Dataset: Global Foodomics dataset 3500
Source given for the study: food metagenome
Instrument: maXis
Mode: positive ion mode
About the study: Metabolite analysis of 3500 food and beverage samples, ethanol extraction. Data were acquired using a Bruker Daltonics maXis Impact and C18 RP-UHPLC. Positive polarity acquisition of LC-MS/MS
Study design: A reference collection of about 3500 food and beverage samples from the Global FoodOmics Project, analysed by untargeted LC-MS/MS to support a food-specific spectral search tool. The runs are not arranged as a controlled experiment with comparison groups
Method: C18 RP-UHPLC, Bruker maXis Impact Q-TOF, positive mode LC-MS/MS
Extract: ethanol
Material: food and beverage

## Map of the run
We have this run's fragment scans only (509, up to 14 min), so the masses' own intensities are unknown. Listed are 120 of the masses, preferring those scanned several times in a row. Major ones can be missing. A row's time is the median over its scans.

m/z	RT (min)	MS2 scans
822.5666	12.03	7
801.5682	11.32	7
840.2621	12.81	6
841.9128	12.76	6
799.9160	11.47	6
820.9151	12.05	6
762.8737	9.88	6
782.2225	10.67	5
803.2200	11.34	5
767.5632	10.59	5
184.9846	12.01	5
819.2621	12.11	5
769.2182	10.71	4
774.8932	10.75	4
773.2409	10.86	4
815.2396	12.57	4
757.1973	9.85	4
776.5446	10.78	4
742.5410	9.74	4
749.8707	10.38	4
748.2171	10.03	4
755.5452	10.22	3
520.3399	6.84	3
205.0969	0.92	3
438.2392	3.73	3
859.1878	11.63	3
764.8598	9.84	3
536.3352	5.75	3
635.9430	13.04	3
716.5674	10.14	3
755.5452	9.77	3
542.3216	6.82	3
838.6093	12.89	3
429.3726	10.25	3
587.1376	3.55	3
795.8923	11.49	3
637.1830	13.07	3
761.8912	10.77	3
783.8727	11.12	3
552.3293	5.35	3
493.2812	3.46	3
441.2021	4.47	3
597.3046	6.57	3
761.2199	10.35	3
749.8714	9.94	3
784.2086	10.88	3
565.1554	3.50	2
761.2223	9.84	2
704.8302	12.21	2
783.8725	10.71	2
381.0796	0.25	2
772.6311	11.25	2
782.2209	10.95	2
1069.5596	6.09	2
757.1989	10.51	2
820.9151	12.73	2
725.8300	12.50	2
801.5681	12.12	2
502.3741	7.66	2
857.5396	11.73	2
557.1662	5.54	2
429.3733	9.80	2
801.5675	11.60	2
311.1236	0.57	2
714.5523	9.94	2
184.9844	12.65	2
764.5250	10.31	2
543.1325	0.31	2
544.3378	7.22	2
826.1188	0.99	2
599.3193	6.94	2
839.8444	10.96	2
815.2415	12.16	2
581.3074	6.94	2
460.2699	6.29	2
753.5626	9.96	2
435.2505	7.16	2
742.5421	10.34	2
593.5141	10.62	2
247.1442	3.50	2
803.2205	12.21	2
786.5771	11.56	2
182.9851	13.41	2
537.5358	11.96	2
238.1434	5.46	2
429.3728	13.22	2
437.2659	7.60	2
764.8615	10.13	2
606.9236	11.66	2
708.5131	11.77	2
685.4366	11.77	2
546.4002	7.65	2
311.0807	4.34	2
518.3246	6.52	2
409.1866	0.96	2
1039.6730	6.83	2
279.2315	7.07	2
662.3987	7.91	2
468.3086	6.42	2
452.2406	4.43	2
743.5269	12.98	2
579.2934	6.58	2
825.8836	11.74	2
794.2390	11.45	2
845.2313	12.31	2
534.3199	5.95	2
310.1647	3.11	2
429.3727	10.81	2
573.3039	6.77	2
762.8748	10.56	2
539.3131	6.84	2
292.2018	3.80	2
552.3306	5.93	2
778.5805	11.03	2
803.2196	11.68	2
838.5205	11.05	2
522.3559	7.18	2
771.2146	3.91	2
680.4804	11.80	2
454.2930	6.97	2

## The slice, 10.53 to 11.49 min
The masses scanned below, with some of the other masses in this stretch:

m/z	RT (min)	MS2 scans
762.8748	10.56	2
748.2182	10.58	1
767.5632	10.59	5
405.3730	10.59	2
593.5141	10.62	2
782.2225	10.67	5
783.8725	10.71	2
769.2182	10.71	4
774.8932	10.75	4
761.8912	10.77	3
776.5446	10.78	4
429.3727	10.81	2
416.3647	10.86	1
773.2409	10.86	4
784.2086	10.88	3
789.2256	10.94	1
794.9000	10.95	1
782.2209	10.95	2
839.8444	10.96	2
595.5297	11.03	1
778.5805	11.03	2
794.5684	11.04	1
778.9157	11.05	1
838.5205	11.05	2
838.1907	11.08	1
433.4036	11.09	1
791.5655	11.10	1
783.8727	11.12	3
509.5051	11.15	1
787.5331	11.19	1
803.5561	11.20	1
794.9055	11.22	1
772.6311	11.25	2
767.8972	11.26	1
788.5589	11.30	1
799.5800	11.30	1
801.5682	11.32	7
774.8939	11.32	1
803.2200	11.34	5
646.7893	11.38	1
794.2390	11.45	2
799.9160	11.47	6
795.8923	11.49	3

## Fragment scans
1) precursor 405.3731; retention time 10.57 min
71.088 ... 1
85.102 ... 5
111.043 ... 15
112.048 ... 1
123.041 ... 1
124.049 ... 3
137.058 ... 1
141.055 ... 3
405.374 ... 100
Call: Tentatively 5-henicosylbenzene-1,3-diol, CCCCCCCCCCCCCCCCCCCCCc1cc(O)cc(O)c1 or a related isomer (C27H48O2, [M+H]+). Confidence 0.52. Likely class: Phenols. This scan alone may not settle the call.
Peak formulas, by exact mass: 111.043 C6H7O2+; 405.374 C27H49O2+ (precursor)

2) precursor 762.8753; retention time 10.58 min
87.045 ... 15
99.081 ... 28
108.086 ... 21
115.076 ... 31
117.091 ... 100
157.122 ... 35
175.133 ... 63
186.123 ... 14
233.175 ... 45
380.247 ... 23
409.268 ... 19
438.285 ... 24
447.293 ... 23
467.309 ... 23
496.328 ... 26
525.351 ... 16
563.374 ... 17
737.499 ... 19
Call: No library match. Formula: undetermined. By mass alone: 117.091 C6H13O2+, 99.081 C6H11O+.

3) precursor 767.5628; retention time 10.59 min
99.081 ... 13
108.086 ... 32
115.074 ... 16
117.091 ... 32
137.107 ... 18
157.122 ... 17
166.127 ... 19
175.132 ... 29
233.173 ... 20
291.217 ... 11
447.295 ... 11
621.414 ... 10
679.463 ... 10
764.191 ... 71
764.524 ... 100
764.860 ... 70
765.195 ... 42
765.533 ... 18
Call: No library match. Formula: undetermined. By mass alone: 157.122 C9H17O2+, 137.107 C8H13N2+, 117.091 C6H13O2+, 99.081 C6H11O+.

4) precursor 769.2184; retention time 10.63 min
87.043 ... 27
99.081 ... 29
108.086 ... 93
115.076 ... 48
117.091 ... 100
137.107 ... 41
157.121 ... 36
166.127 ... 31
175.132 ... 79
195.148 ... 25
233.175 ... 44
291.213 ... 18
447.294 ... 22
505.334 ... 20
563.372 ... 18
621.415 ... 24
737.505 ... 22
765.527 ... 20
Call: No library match. Formula: undetermined. By mass alone: 137.107 C8H13N2+, 117.091 C6H13O2+, 115.076 C6H11O2+, 99.081 C6H11O+, 87.043 C4H7O2+.

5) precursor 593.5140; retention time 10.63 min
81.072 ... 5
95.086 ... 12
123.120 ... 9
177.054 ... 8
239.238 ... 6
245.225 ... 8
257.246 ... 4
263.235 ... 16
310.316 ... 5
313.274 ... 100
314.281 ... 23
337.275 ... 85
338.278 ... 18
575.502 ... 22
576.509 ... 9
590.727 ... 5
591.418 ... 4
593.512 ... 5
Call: Ion formula probably C37H69O5+.
Peak formulas, by exact mass: 95.086 C7H11+; 177.054 C10H9O3+; 245.225 C18H29+; 313.274 C19H37O3+; 337.275 C21H37O3+; 575.502 C37H67O4+ loss of H2O; 593.512 C37H69O5+ (precursor)

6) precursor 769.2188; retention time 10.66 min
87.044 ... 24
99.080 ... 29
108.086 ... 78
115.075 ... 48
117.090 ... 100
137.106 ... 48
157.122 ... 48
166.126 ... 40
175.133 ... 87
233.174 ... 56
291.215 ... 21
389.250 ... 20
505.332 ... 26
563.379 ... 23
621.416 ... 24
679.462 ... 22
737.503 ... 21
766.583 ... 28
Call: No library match. Formula: undetermined. By mass alone: 87.044 C4H7O2+.

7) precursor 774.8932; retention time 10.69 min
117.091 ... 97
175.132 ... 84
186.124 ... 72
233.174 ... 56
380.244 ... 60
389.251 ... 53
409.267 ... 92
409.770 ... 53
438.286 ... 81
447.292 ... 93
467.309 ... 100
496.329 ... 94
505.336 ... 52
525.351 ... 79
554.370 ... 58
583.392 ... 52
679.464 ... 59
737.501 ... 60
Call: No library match. Formula: undetermined. By mass alone: 117.091 C6H13O2+.

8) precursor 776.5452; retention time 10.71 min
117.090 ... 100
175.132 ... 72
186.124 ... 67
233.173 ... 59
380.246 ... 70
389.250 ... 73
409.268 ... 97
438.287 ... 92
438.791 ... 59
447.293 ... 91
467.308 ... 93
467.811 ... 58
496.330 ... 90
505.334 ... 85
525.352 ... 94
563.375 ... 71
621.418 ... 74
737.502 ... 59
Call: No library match. Formula: undetermined.

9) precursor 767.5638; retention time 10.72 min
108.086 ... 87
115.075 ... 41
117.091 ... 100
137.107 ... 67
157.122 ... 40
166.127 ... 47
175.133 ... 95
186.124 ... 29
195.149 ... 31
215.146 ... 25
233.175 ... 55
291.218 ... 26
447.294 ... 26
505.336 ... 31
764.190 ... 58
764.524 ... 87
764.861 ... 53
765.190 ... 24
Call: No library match. Formula: undetermined. By mass alone: 137.107 C8H13N2+, 115.075 C6H11O2+.

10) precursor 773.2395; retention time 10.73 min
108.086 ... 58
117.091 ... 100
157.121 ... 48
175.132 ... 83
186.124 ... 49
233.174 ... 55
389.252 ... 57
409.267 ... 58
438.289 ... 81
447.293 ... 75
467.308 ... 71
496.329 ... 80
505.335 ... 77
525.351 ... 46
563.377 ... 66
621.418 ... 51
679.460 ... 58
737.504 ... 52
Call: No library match. Formula: undetermined. By mass alone: 117.091 C6H13O2+.

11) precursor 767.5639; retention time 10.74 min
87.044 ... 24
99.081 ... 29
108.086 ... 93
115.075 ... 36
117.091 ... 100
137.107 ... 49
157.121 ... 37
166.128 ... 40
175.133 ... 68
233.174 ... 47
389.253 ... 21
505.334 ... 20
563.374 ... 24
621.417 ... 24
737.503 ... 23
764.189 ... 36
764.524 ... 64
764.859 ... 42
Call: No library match. Formula: undetermined. By mass alone: 137.107 C8H13N2+, 117.091 C6H13O2+, 99.081 C6H11O+, 87.044 C4H7O2+.

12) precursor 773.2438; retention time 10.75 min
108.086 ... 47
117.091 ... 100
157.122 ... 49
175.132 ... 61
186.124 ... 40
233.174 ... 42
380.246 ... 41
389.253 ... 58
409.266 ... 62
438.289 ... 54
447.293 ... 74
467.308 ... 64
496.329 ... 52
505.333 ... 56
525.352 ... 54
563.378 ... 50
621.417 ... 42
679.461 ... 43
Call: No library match. Formula: undetermined. By mass alone: 157.122 C9H17O2+, 117.091 C6H13O2+.

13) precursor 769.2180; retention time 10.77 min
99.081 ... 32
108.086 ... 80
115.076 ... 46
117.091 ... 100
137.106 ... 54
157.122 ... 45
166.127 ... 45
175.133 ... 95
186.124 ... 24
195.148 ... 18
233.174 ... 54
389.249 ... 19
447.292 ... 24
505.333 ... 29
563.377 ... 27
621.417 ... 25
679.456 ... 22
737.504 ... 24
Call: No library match. Formula: undetermined. By mass alone: 157.122 C9H17O2+, 115.076 C6H11O2+, 99.081 C6H11O+.

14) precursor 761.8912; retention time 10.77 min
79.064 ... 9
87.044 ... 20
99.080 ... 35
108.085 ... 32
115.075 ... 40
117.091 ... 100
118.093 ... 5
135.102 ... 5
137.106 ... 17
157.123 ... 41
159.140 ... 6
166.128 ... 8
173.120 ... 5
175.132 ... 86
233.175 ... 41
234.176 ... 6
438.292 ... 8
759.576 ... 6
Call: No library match. Formula: undetermined. By mass alone: 157.123 C9H17O2+, 87.044 C4H7O2+.

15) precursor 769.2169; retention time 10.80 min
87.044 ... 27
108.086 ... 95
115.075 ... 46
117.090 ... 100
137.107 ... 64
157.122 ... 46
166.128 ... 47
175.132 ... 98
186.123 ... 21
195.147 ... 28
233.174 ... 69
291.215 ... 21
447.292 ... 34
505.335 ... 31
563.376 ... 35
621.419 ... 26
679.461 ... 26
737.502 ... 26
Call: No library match. Formula: undetermined. By mass alone: 137.107 C8H13N2+, 115.075 C6H11O2+, 87.044 C4H7O2+.

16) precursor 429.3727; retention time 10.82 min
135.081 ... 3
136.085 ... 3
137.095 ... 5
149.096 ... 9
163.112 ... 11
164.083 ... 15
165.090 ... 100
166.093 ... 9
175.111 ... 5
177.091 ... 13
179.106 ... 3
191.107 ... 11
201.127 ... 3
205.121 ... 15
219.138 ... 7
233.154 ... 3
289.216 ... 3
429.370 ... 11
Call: Ion C29H49O2+, likely [M+H]+ of C29H48O2; structure open. Confidence 0.74. Likely class: Prenol lipids.
Peak formulas, by exact mass: 137.095 C9H13O+; 149.096 C10H13O+; 163.112 C11H15O+; 164.083 C10H12O2+•; 165.090 C10H13O2+; 175.111 C12H15O+; 177.091 C11H13O2+; 191.107 C12H15O2+; 205.121 C13H17O2+; 219.138 C14H19O2+; 429.370 C29H49O2+ (precursor)

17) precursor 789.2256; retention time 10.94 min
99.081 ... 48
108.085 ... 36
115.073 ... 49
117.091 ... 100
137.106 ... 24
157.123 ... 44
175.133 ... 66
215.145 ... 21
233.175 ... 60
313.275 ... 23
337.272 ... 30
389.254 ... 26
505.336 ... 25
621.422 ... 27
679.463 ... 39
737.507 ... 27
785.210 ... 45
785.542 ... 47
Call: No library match. Formula: undetermined. By mass alone: 157.123 C9H17O2+, 137.106 C8H13N2+, 117.091 C6H13O2+, 99.081 C6H11O+.

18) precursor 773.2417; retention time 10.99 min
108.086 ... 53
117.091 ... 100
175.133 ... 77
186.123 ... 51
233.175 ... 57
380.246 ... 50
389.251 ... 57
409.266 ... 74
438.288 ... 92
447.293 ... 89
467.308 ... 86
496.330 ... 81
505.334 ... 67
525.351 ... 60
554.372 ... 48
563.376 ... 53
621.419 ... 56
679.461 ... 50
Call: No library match. Formula: undetermined.

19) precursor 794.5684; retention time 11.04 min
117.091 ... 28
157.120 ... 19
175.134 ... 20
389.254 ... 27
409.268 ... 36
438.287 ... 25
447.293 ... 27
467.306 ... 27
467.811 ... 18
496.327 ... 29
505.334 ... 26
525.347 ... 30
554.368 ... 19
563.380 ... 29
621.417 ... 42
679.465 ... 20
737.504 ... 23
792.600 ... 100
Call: Ion formula probably C45H81NO8P+. This scan alone may not settle the call.

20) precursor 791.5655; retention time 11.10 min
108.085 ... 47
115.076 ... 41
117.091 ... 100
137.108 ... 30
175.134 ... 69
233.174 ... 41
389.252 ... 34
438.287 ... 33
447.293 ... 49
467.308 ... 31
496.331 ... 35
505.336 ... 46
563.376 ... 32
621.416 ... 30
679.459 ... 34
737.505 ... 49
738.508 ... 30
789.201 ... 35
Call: Tentatively the lipid SM 38:4;O3 (C43H81N2O7P, [M+Na]+). Another ion of the same compound would help confirm this. Confidence 0.53.
Peak formulas, by exact mass: 117.091 C6H13O2+; 233.174 C12H25O4+; 505.336 C23H51N2NaO6P+; 563.376 C26H57N2NaO7P+

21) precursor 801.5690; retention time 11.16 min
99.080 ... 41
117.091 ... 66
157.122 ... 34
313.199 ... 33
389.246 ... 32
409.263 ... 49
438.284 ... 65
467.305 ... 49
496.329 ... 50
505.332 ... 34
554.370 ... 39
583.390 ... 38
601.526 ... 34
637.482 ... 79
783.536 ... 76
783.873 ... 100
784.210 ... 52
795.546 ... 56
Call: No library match. Formula: undetermined. By mass alone: 117.091 C6H13O2+.

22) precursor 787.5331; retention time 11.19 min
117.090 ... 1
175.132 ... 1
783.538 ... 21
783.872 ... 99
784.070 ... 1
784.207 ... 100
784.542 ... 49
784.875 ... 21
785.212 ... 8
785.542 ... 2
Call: Ion formula probably C44H76NaO10+. Much of the strong signal is not assigned to this ion.

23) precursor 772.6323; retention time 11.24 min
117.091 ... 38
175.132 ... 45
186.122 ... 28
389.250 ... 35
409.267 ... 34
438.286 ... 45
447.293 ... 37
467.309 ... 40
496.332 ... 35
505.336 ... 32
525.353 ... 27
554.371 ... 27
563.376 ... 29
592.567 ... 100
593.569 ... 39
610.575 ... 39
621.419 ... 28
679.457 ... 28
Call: Likely the lipid HexCer 38:1;O3 (C44H85NO9, [M+H]+).

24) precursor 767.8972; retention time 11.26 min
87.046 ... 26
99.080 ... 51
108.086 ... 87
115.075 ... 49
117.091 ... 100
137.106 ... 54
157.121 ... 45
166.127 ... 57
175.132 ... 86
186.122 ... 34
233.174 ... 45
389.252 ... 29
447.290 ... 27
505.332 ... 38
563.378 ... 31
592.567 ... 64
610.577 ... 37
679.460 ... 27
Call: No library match. Formula: undetermined. By mass alone: 117.091 C6H13O2+.

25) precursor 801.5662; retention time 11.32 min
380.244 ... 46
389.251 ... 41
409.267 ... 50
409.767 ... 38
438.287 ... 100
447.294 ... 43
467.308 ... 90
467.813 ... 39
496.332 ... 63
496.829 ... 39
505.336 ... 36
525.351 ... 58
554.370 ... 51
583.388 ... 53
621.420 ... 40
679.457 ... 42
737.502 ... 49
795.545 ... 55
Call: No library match. Formula: undetermined.

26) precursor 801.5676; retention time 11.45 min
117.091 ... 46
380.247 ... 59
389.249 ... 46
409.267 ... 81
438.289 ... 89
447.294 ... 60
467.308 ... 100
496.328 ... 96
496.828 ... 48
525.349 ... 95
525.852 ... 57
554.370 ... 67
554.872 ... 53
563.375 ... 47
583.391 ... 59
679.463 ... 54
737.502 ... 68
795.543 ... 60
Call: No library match. Formula: undetermined. By mass alone: 117.091 C6H13O2+.

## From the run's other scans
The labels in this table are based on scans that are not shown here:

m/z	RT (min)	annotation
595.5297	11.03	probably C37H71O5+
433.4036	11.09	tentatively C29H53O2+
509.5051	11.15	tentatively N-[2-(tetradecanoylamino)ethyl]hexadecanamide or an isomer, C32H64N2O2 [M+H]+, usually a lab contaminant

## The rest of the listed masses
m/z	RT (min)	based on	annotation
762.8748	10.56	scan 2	no label
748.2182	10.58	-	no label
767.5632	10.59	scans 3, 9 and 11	no label
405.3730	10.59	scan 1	tentatively 5-henicosylbenzene-1,3-diol or an isomer, C27H48O2 [M+H]+
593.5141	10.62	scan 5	tentatively C37H69O5+
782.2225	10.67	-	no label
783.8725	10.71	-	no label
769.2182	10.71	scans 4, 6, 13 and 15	no label
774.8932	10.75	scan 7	no label
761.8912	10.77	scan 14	no label
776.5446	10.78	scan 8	no label
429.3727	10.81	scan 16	probably C29H48O2 [M+H]+
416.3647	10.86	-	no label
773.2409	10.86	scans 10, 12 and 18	no label
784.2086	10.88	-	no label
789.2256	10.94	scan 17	no label
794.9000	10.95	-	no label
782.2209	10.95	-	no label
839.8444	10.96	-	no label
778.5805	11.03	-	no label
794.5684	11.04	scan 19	tentatively C45H81NO8P+
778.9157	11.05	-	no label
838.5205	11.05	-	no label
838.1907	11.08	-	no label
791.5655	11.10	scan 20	tentatively SM 38:4;O3, C43H81N2O7P [M+Na]+
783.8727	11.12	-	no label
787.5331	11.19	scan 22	tentatively C44H76NaO10+ (the spectrum may be mixed)
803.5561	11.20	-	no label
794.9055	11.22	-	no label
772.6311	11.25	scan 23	likely HexCer 38:1;O3, C44H85NO9 [M+H]+
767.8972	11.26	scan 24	no label
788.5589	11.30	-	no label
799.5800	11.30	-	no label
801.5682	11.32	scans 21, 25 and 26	no label
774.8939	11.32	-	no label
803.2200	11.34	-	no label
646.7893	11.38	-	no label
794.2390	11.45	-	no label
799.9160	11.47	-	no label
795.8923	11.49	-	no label